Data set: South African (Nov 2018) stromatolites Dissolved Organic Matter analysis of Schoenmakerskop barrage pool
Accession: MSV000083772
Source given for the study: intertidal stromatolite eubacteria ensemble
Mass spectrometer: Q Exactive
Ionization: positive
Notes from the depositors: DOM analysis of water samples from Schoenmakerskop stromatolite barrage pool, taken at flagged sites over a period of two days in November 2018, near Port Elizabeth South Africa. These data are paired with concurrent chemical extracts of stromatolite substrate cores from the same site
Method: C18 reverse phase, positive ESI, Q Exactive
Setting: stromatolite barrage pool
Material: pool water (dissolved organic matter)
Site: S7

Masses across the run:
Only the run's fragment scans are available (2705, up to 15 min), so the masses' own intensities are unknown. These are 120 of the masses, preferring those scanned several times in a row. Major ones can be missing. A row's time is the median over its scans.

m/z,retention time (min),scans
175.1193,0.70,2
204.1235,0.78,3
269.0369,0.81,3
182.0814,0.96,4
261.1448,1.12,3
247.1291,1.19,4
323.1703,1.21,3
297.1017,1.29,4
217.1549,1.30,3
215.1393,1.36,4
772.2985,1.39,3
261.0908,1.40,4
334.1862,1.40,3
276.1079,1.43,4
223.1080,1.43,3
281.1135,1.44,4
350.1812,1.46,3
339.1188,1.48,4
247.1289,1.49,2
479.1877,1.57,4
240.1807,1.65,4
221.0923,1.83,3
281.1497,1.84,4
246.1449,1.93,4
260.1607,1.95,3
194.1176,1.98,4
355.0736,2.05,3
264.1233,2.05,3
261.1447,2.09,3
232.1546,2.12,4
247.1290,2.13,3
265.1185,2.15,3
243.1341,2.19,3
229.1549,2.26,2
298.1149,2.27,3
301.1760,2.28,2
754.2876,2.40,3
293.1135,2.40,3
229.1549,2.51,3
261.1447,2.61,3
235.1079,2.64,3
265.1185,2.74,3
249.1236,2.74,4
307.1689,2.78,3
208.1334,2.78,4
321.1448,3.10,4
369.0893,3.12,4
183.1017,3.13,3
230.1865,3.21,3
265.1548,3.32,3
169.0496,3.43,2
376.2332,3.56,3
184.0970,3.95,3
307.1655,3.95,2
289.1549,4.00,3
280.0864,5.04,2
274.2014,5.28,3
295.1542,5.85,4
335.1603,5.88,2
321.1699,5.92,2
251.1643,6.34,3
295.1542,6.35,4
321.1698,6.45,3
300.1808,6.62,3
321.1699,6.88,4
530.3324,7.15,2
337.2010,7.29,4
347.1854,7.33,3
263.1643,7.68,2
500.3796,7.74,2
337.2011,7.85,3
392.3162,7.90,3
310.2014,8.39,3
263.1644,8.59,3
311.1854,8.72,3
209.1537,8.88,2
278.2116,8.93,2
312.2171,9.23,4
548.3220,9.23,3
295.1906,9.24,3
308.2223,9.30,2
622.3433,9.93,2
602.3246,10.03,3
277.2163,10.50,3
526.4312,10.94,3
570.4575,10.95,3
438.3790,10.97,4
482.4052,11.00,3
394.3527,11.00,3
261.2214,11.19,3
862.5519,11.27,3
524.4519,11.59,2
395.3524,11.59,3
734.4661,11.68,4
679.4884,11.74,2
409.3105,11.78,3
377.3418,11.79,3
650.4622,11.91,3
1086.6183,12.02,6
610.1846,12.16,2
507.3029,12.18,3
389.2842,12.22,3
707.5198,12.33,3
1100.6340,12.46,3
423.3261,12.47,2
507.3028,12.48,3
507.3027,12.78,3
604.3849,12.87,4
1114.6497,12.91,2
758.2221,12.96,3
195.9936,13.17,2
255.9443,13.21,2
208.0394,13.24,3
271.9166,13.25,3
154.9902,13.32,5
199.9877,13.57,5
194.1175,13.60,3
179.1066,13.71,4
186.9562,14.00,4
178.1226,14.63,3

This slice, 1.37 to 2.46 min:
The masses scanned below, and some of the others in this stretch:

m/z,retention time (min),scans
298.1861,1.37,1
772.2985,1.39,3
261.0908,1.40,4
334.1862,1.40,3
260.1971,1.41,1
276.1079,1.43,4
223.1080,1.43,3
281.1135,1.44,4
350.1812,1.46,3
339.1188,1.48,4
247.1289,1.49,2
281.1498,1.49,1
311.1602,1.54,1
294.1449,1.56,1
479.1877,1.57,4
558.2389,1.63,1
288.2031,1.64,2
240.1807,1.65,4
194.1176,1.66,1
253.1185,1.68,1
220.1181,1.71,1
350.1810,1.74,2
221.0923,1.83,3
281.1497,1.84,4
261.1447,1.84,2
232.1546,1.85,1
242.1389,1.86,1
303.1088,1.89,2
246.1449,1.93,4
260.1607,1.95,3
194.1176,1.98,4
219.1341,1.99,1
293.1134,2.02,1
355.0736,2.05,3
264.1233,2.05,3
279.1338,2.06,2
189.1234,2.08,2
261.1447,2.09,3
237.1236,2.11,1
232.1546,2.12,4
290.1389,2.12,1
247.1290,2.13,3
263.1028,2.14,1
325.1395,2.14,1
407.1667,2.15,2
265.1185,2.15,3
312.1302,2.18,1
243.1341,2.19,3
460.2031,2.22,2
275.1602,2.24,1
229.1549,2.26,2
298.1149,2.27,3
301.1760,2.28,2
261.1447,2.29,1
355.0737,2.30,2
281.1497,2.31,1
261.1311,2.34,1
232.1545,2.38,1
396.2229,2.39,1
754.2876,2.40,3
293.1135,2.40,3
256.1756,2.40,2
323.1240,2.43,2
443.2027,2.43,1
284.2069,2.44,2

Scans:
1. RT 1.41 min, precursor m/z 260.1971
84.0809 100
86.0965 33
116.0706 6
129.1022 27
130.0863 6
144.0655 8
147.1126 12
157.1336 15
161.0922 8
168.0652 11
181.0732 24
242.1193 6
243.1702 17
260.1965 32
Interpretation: C12H26N3O3+; most likely C12H25N3O3 as [M+H]+. No structure assigned.
Possible structures for C12H25N3O3 [M+H]+ (probability): H-Lys-Leu-OH, CC(C)CC(NC(=O)C(N)CCCCN)C(=O)O: 15%; Lysyl-Isoleucine, CCC(C)C(NC(=O)C(N)CCCCN)C(=O)O: 6%; something else: 79%
Annotated peaks: 260.1965 = C12H26N3O3+ precursor; 243.1702 = C12H23N2O3+ loss of NH3; 161.0922 = C6H13N2O3+ loss of C6H13N; 157.1336 = C8H17N2O+; 147.1126 = C6H15N2O2+; 144.0655 = C6H10NO3+; 130.0863 = C6H12NO2+; 129.1022 = C6H13N2O+; 116.0706 = C5H10NO2+; 86.0965 = C5H12N+; 84.0809 = C5H10N+

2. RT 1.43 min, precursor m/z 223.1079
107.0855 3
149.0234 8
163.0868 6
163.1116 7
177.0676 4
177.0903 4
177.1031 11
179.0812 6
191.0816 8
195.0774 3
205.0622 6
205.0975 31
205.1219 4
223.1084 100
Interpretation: Composition C11H15N2O3+; not identified further.
Annotated peaks: 223.1084 = C11H15N2O3+ precursor; 205.0975 = C11H13N2O2+ loss of H2O; 195.0774 = C9H11N2O3+ loss of C2H4; 191.0816 = C10H11N2O2+ loss of CH4O; 179.0812 = C9H11N2O2+ loss of C2H4O; 177.1031 = C10H13N2O+ loss of CH2O2; 163.0868 = C9H11N2O+ loss of C2H4O2; 149.0234 = C8H5O3+ loss of C3H10N2; 107.0855 = C8H11+

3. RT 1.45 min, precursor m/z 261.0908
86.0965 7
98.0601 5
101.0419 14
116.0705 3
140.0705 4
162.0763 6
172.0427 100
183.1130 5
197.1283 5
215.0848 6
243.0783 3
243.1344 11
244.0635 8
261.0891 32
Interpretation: C10H17N2O4S+; most likely C10H16N2O4S as [M+H]+. No structure assigned.
Annotated peaks: 261.0891 = C10H17N2O4S+ precursor; 244.0635 = C10H14NO4S+ loss of NH3; 215.0848 = C9H15N2O2S+ loss of CH2O2; 197.1283 = C10H17N2O2+ loss of O2S; 183.1130 = C9H15N2O2+ loss of CH2O2S; 172.0427 = C7H10NO2S+ loss of C3H7NO2; 162.0763 = C6H12NO4+ loss of C4H5NS; 140.0705 = C7H10NO2+; 101.0419 = C5H9S+; 98.0601 = C5H8NO+; 86.0965 = C5H12N+

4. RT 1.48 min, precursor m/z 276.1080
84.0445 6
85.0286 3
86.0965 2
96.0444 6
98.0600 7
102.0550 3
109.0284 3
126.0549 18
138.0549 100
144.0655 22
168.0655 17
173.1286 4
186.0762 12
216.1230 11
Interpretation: Composition C11H18NO7+; not identified further.
Annotated peaks: 186.0762 = C8H12NO4+ loss of C3H6O3; 168.0655 = C8H10NO3+; 144.0655 = C6H10NO3+; 138.0549 = C7H8NO2+; 126.0549 = C6H8NO2+; 98.0600 = C5H8NO+; 96.0444 = C5H6NO+; 84.0445 = C4H6NO+

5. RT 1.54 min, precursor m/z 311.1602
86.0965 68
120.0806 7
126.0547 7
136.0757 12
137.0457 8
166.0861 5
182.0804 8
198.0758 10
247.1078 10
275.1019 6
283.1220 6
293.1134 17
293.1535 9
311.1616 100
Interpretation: C15H23N2O5+; most likely C15H22N2O5 as [M+H]+. No structure assigned. Likely class: Carboxylic acids and derivatives.
Possible structures for C15H22N2O5 [M+H]+ (probability): CC(C)CC(N)C(=O)NC(Cc1ccc(O)c(O)c1)C(=O)O: 12%; CCC(C)C(N)C(=O)NC(Cc1ccc(O)c(O)c1)C(=O)O (in silico): 5%; something else: 83%
Annotated peaks: 311.1616 = C15H23N2O5+ precursor; 247.1078 = C13H15N2O3+; 198.0758 = C9H12NO4+; 182.0804 = C9H12NO3+; 166.0861 = C9H12NO2+; 136.0757 = C8H10NO+; 126.0547 = C6H8NO2+; 120.0806 = C8H10N+; 86.0965 = C5H12N+

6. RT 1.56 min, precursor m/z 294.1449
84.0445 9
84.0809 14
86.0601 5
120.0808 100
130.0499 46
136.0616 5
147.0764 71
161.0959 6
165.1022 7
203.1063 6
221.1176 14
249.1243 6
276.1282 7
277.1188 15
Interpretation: [M+H]+ of C14H19N3O4. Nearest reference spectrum Phe-Gln, NC(=O)CCC(NC(=O)C(N)Cc1ccccc1)C(=O)O; the fit is partial, so an isomer is as likely.
Annotated peaks: 277.1188 = C14H17N2O4+ loss of NH3; 165.1022 = C9H13N2O+; 147.0764 = C5H11N2O3+; 130.0499 = C5H8NO3+; 120.0808 = C8H10N+; 84.0809 = C5H10N+; 84.0445 = C4H6NO+

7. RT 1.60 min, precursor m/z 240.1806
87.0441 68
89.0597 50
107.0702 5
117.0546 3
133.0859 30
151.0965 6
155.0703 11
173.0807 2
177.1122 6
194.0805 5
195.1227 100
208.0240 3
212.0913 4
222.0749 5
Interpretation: C10H26NO5+; most likely C10H22O5 as [M+NH4]+. No structure assigned.
Possible structures for C10H22O5 [M+NH4]+ (probability): 3,6,9,12-Tetraoxatetradecan-1-ol, CCOCCOCCOCCOCCO: 43%; something else: 57%
Annotated peaks: 195.1227 = C8H19O5+ loss of C2H7N; 177.1122 = C8H17O4+; 151.0965 = C6H15O4+ loss of C4H11NO; 107.0702 = C4H11O3+; 89.0597 = C4H9O2+; 87.0441 = C4H7O2+

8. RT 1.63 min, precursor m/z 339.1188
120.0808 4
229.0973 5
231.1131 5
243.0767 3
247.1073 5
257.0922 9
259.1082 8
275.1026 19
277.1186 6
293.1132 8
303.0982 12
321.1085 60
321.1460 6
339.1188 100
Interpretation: C15H19N2O7+; most likely C15H18N2O7 as [M+H]+. No structure assigned.
Annotated peaks: 339.1188 = C15H19N2O7+ precursor; 321.1085 = C15H17N2O6+ loss of H2O; 303.0982 = C15H15N2O5+ loss of 2 H2O; 293.1132 = C14H17N2O5+ loss of CH2O2; 277.1186 = C14H17N2O4+ loss of CH2O3; 275.1026 = C14H15N2O4+ loss of CH2O2 + H2O; 259.1082 = C14H15N2O3+ loss of CH4O4; 257.0922 = C14H13N2O3+; 247.1073 = C13H15N2O3+ loss of C2H4O4; 243.0767 = C13H11N2O3+; 231.1131 = C13H15N2O2+; 229.0973 = C13H13N2O2+; 120.0808 = C8H10N+

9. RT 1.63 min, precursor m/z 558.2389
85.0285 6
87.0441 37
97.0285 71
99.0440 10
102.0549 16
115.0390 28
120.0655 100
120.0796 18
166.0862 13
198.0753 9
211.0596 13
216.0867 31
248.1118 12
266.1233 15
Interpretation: Ranked ion formulas (unconfirmed): C22H40NO15+ 0.68. If C22H40NO15+: assigned product ions: 266.1233 C10H20NO7+, 216.0867 C9H14NO5+, 211.0596 C10H11O5+, 198.0753 C9H12NO4+, 166.0862 C9H12NO2+, 115.0390 C5H7O3+, 99.0440 C5H7O2+, 97.0285 C5H5O2+, 87.0441 C4H7O2+, 85.0285 C4H5O2+. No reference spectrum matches.

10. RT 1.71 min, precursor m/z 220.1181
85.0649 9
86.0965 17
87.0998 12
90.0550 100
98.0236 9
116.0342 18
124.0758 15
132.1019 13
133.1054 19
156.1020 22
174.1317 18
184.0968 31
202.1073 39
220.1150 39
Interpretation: C9H17NO5, [M+H]+: pantothenic acid or an isomer (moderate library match). CC(C)(CO)C(O)C(=O)NCCC(=O)O.
Annotated peaks: 202.1073 = C9H16NO4+ loss of H2O; 184.0968 = C9H14NO3+ loss of 2 H2O; 156.1020 = C8H14NO2+ loss of CH2O2 + H2O; 124.0758 = C7H10NO+; 116.0342 = C4H6NO3+; 98.0236 = C4H4NO2+; 90.0550 = C3H8NO2+; 86.0965 = C5H12N+; 85.0649 = C5H9O+

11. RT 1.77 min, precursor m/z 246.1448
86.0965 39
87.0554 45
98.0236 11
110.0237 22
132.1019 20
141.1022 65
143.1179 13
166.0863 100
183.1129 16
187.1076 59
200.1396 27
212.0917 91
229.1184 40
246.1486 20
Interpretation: C10H20N3O4+; most likely C10H19N3O4 as [M+H]+. No structure assigned. Likely class: Carboxylic acids and derivatives.
Possible structures for C10H19N3O4 [M+H]+ (probability): Asparaginyl-Isoleucine, CCC(C)C(NC(=O)C(N)CC(N)=O)C(=O)O: 18%; Asn-Leu, CC(C)CC(NC(=O)C(N)CC(N)=O)C(=O)O: 4%; something else: 78%
Annotated peaks: 229.1184 = C10H17N2O4+ loss of NH3; 200.1396 = C9H18N3O2+ loss of CH2O2; 187.1076 = C8H15N2O3+ loss of C2H5NO; 183.1129 = C9H15N2O2+ loss of CH5NO2; 166.0863 = C9H12NO2+; 143.1179 = C7H15N2O+; 141.1022 = C7H13N2O+; 132.1019 = C6H14NO2+; 110.0237 = C5H4NO2+; 98.0236 = C4H4NO2+; 87.0554 = C3H7N2O+; 86.0965 = C5H12N+

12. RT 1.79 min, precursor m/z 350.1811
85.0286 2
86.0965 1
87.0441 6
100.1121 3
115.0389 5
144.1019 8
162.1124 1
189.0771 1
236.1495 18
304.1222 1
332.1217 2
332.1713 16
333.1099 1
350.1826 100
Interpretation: Best ion formula, uncertain: C15H28NO8+.
Annotated peaks: 350.1826 = C15H28NO8+ precursor; 332.1713 = C15H26NO7+ loss of H2O; 236.1495 = C10H22NO5+; 162.1124 = C7H16NO3+; 144.1019 = C7H14NO2+; 115.0389 = C5H7O3+; 100.1121 = C6H14N+; 87.0441 = C4H7O2+; 86.0965 = C5H12N+; 85.0286 = C4H5O2+

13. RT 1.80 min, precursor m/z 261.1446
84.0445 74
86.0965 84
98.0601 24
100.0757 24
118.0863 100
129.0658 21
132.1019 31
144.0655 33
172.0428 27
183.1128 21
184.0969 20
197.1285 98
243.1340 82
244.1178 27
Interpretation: C11H21N2O5+; most likely C11H20N2O5 as [M+H]+. No structure assigned. Likely class: Carboxylic acids and derivatives.
Annotated peaks: 244.1178 = C11H18NO5+ loss of NH3; 243.1340 = C11H19N2O4+ loss of H2O; 197.1285 = C10H17N2O2+ loss of CH2O2 + H2O; 184.0969 = C9H14NO3+ loss of C2H7NO2; 183.1128 = C9H15N2O2+ loss of C2H6O3; 144.0655 = C6H10NO3+; 132.1019 = C6H14NO2+; 129.0658 = C5H9N2O2+; 118.0863 = C5H12NO2+; 100.0757 = C5H10NO+; 98.0601 = C5H8NO+; 86.0965 = C5H12N+; 84.0445 = C4H6NO+

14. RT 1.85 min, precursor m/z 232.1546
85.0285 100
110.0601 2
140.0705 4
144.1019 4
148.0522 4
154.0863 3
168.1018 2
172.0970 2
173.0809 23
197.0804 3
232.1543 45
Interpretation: Level 3: CAR 4:0 | C11H21NO4 | [M+H]+.
Annotated peaks: 232.1543 = C11H22NO4+ precursor; 173.0809 = C8H13O4+ loss of C3H9N; 85.0285 = C4H5O2+

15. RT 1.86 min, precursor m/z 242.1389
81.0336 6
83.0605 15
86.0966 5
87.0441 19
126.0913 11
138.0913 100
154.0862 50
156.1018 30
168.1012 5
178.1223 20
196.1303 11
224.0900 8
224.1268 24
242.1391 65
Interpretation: C12H20NO4+; most likely C12H19NO4 as [M+H]+. No structure assigned.
Annotated peaks: 242.1391 = C12H20NO4+ precursor; 178.1223 = C11H16NO+ loss of CH2O2 + H2O; 168.1012 = C9H14NO2+ loss of C3H6O2; 156.1018 = C8H14NO2+ loss of C4H6O2; 154.0862 = C8H12NO2+ loss of C4H8O2; 138.0913 = C8H12NO+; 126.0913 = C7H12NO+; 87.0441 = C4H7O2+; 86.0966 = C5H12N+; 81.0336 = C5H5O+

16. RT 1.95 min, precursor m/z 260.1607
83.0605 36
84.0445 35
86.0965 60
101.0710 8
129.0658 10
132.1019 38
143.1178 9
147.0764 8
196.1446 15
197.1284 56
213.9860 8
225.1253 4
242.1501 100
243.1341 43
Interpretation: C11H22N3O4+; most likely C11H21N3O4 as [M+H]+. No structure assigned. Likely class: Carboxylic acids and derivatives.
Possible structures for C11H21N3O4 [M+H]+ (probability): Gln-Ile, CCC(C)C(NC(=O)C(N)CCC(N)=O)C(=O)O: 10%; Gln-Leu, CC(C)CC(NC(=O)C(N)CCC(N)=O)C(=O)O: 6%; something else: 84%
Annotated peaks: 243.1341 = C11H19N2O4+ loss of NH3; 242.1501 = C11H20N3O3+ loss of H2O; 197.1284 = C10H17N2O2+ loss of CH5NO2; 196.1446 = C10H18N3O+ loss of CH2O2 + H2O; 147.0764 = C5H11N2O3+; 143.1178 = C7H15N2O+; 132.1019 = C6H14NO2+; 129.0658 = C5H9N2O2+; 101.0710 = C4H9N2O+; 86.0965 = C5H12N+; 84.0445 = C4H6NO+; 83.0605 = C4H7N2+

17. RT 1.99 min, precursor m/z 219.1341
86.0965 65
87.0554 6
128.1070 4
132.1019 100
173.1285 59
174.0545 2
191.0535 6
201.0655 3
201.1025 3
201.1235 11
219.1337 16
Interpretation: [M+H]+ of Serylleucine (C9H18N2O4); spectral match. CC(C)CC(NC(=O)C(N)CO)C(=O)O Regioisomers cannot be ruled out by MS2.
Annotated peaks: 219.1337 = C9H19N2O4+ precursor; 201.1235 = C9H17N2O3+ loss of H2O; 173.1285 = C8H17N2O2+ loss of CH2O2; 132.1019 = C6H14NO2+ loss of C3H5NO2; 87.0554 = C3H7N2O+; 86.0965 = C5H12N+

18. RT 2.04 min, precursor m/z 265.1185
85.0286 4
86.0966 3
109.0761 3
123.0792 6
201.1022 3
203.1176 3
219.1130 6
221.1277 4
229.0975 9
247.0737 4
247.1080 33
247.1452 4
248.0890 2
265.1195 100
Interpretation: Composition C13H17N2O4+; not identified further.
Annotated peaks: 265.1195 = C13H17N2O4+ precursor; 247.1080 = C13H15N2O3+ loss of H2O; 229.0975 = C13H13N2O2+ loss of 2 H2O; 221.1277 = C12H17N2O2+ loss of CO2; 219.1130 = C12H15N2O2+ loss of CH2O2; 203.1176 = C12H15N2O+ loss of CH2O3; 201.1022 = C12H13N2O+ loss of CH2O2 + H2O; 109.0761 = C6H9N2+; 86.0966 = C5H12N+; 85.0286 = C4H5O2+

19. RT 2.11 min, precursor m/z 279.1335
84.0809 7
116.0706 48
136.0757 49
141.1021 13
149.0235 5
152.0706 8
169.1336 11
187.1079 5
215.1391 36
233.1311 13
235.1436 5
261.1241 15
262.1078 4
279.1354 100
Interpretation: Composition C14H19N2O4+; not identified further. Likely class: Carboxylic acids and derivatives.
Annotated peaks: 279.1354 = C14H19N2O4+ precursor; 262.1078 = C14H16NO4+ loss of NH3; 261.1241 = C14H17N2O3+ loss of H2O; 235.1436 = C13H19N2O2+ loss of CO2; 187.1079 = C8H15N2O3+ loss of C6H4O; 152.0706 = C8H10NO2+; 149.0235 = C8H5O3+; 141.1021 = C7H13N2O+; 136.0757 = C8H10NO+; 116.0706 = C5H10NO2+; 84.0809 = C5H10N+

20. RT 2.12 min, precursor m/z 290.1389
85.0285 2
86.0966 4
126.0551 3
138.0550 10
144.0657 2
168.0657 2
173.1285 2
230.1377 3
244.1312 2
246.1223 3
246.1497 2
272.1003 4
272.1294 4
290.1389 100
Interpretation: Composition C16H20NO4+; not identified further.
Annotated peaks: 290.1389 = C16H20NO4+ precursor; 246.1497 = C15H20NO2+ loss of CO2; 168.0657 = C8H10NO3+; 144.0657 = C6H10NO3+; 138.0550 = C7H8NO2+; 126.0551 = C6H8NO2+; 86.0966 = C5H12N+; 85.0285 = C4H5O2+

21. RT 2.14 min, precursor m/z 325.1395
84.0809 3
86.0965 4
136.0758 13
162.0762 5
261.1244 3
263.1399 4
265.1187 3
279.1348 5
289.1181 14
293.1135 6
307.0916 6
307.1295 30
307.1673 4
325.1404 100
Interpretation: C15H21N2O6+; most likely C15H20N2O6 as [M+H]+. No structure assigned.
Annotated peaks: 325.1404 = C15H21N2O6+ precursor; 307.1295 = C15H19N2O5+ loss of H2O; 293.1135 = C14H17N2O5+ loss of CH4O; 289.1181 = C15H17N2O4+ loss of 2 H2O; 279.1348 = C14H19N2O4+ loss of CH2O2; 265.1187 = C13H17N2O4+ loss of C2H4O2; 263.1399 = C14H19N2O3+ loss of CH2O3; 162.0762 = C6H12NO4+; 136.0758 = C8H10NO+; 86.0965 = C5H12N+; 84.0809 = C5H10N+

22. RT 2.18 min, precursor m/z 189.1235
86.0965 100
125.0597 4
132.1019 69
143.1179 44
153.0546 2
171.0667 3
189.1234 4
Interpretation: C8H17N2O3+; most likely C8H16N2O3 as [M+H]+. No structure assigned.
Possible structures for C8H16N2O3 [M+H]+ (probability): Gly-Ile, CCC(C)C(NC(=O)CN)C(=O)O: 15%; Gly-Leu, CC(C)CC(NC(=O)CN)C(=O)O: 12%; something else: 73%
Annotated peaks: 189.1234 = C8H17N2O3+ precursor; 143.1179 = C7H15N2O+ loss of CH2O2; 132.1019 = C6H14NO2+ loss of C2H3NO; 125.0597 = C7H9O2+; 86.0965 = C5H12N+

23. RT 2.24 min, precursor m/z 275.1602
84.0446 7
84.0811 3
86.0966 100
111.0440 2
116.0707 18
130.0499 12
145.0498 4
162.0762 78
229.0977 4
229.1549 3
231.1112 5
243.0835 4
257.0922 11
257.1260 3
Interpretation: C12H23N2O5+; most likely C12H22N2O5 as [M+H]+. No structure assigned.
Annotated peaks: 162.0762 = C6H12NO4+; 130.0499 = C5H8NO3+; 116.0707 = C5H10NO2+; 86.0966 = C5H12N+; 84.0446 = C4H6NO+

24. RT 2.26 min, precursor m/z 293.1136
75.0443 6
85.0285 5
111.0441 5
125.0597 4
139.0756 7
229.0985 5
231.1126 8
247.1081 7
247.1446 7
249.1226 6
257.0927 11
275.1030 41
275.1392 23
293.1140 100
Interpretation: Composition C14H17N2O5+; not identified further.
Annotated peaks: 293.1140 = C14H17N2O5+ precursor; 275.1030 = C14H15N2O4+ loss of H2O; 257.0927 = C14H13N2O3+ loss of 2 H2O; 249.1226 = C13H17N2O3+ loss of CO2; 247.1081 = C13H15N2O3+ loss of CH2O2; 231.1126 = C13H15N2O2+ loss of CH2O3; 139.0756 = C8H11O2+; 125.0597 = C7H9O2+; 111.0441 = C6H7O2+; 85.0285 = C4H5O2+; 75.0443 = C3H7O2+

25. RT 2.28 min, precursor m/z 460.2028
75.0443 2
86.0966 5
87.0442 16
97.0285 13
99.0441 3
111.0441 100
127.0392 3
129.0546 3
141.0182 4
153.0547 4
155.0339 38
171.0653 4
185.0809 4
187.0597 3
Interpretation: Best ion formula, uncertain: C17H34NO13+.
Annotated peaks: 171.0653 = C8H11O4+; 155.0339 = C7H7O4+; 153.0547 = C8H9O3+; 141.0182 = C6H5O4+; 111.0441 = C6H7O2+; 97.0285 = C5H5O2+; 87.0442 = C4H7O2+

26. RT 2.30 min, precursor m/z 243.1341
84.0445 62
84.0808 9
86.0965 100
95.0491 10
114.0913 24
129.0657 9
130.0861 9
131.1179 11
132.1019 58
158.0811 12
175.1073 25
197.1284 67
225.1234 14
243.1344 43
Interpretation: Composition C11H19N2O4+; not identified further.
Annotated peaks: 243.1344 = C11H19N2O4+ precursor; 225.1234 = C11H17N2O3+ loss of H2O; 197.1284 = C10H17N2O2+ loss of CH2O2; 175.1073 = C7H15N2O3+ loss of C4H4O; 158.0811 = C7H12NO3+ loss of C4H7NO; 132.1019 = C6H14NO2+; 131.1179 = C6H15N2O+; 130.0861 = C6H12NO2+; 129.0657 = C5H9N2O2+; 114.0913 = C6H12NO+; 95.0491 = C6H7O+; 86.0965 = C5H12N+; 84.0808 = C5H10N+; 84.0445 = C4H6NO+

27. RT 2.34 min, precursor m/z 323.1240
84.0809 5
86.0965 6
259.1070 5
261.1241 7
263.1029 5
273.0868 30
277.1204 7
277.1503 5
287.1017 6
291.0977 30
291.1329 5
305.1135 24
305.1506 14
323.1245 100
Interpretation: Composition C15H19N2O6+; not identified further.
Annotated peaks: 323.1245 = C15H19N2O6+ precursor; 305.1135 = C15H17N2O5+ loss of H2O; 291.0977 = C14H15N2O5+ loss of CH4O; 287.1017 = C15H15N2O4+ loss of 2 H2O; 273.0868 = C14H13N2O4+; 263.1029 = C13H15N2O4+ loss of C2H4O2; 261.1241 = C14H17N2O3+ loss of CH2O3; 259.1070 = C14H15N2O3+ loss of CH2O2 + H2O; 86.0965 = C5H12N+; 84.0809 = C5H10N+

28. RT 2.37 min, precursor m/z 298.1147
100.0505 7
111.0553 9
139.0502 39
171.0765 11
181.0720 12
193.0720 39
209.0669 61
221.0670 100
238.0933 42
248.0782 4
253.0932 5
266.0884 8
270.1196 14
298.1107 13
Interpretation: Composition C11H16N5O5+; not identified further.
Annotated peaks: 270.1196 = C10H16N5O4+ loss of CO; 266.0884 = C10H12N5O4+ loss of CH4O; 253.0932 = C10H13N4O4+ loss of CH3NO; 238.0933 = C9H12N5O3+ loss of C2H4O2; 221.0670 = C9H9N4O3+ loss of C2H7NO2; 209.0669 = C8H9N4O3+ loss of C3H7NO2; 193.0720 = C8H9N4O2+; 181.0720 = C7H9N4O2+; 171.0765 = C7H11N2O3+; 139.0502 = C6H7N2O2+; 111.0553 = C5H7N2O+; 100.0505 = C3H6N3O+

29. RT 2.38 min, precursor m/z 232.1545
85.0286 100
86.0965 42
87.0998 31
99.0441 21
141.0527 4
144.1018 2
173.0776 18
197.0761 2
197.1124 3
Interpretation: Composition C11H22NO4+; not identified further.
Annotated peaks: 99.0441 = C5H7O2+; 86.0965 = C5H12N+; 85.0286 = C4H5O2+

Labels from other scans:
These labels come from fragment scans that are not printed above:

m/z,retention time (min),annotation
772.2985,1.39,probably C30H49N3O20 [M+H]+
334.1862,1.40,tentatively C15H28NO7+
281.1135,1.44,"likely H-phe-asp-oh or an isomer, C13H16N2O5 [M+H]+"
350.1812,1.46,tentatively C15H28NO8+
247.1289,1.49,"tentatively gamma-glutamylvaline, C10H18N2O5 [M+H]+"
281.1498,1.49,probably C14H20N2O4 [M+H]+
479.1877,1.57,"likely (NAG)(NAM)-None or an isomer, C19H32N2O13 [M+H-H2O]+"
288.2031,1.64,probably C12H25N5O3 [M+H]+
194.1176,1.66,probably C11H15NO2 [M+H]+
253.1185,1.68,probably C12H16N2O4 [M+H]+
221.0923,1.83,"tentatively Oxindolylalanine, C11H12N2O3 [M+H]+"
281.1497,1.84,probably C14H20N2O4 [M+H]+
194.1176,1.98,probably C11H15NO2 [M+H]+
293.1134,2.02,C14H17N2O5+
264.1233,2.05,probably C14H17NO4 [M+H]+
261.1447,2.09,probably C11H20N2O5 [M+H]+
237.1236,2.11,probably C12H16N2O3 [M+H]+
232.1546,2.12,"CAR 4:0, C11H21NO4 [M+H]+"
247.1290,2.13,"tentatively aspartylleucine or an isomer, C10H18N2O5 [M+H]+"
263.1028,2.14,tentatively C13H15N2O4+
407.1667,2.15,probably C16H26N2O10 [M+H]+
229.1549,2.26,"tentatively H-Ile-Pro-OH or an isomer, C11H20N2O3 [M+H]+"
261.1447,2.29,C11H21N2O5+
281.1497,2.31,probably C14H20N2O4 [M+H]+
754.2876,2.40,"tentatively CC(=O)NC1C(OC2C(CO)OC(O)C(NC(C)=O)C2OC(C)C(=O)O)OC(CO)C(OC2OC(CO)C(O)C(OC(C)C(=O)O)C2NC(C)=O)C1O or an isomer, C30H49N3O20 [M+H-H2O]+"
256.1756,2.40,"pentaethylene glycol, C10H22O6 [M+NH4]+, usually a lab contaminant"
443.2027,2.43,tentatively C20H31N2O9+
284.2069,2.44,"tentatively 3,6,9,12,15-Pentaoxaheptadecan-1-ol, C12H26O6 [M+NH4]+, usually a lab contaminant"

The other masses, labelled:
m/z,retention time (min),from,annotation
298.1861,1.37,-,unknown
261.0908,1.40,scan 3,probably C10H16N2O4S [M+H]+
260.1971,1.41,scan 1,probably C12H25N3O3 [M+H]+
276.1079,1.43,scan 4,C11H18NO7+
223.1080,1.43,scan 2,C11H15N2O3+
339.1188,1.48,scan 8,probably C15H18N2O7 [M+H]+
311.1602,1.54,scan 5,probably C15H22N2O5 [M+H]+
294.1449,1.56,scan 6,"tentatively Phe-Gln or an isomer, C14H19N3O4 [M+H]+"
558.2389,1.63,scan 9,unknown
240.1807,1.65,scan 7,probably C10H22O5 [M+NH4]+
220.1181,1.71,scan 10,"tentatively pantothenic acid or an isomer, C9H17NO5 [M+H]+"
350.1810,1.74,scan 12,tentatively C15H28NO8+
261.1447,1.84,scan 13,probably C11H20N2O5 [M+H]+
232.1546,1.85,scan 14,"CAR 4:0, C11H21NO4 [M+H]+"
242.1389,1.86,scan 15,probably C12H19NO4 [M+H]+
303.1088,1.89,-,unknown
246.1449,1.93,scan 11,probably C10H19N3O4 [M+H]+
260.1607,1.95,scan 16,probably C11H21N3O4 [M+H]+
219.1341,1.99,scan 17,"putatively Serylleucine or an isomer, C9H18N2O4 [M+H]+"
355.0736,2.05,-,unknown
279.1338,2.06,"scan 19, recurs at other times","C14H19N2O4+ (perhaps background, or a peak's tail)"
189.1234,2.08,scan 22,probably C8H16N2O3 [M+H]+
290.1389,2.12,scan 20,C16H20NO4+
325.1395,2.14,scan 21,probably C15H20N2O6 [M+H]+
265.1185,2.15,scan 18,C13H17N2O4+
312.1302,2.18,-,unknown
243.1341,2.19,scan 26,C11H19N2O4+
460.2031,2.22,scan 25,tentatively C17H34NO13+
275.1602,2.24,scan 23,probably C12H22N2O5 [M+H]+
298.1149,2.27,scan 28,C11H16N5O5+
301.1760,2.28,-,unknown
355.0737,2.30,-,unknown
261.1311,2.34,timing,"probably [M+Na]+ of the molecule that gives 256.1756 (pentaethylene glycol), usually a lab contaminant"
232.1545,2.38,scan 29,C11H22NO4+
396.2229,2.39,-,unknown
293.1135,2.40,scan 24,C14H17N2O5+
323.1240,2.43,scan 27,C15H19N2O6+

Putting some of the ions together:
- At 2.40 min, 2 masses probably come from one molecule, pentaethylene glycol (C10H22O6), usually a lab contaminant: 256.1756 [M+NH4]+ and 261.1311 [M+Na]+.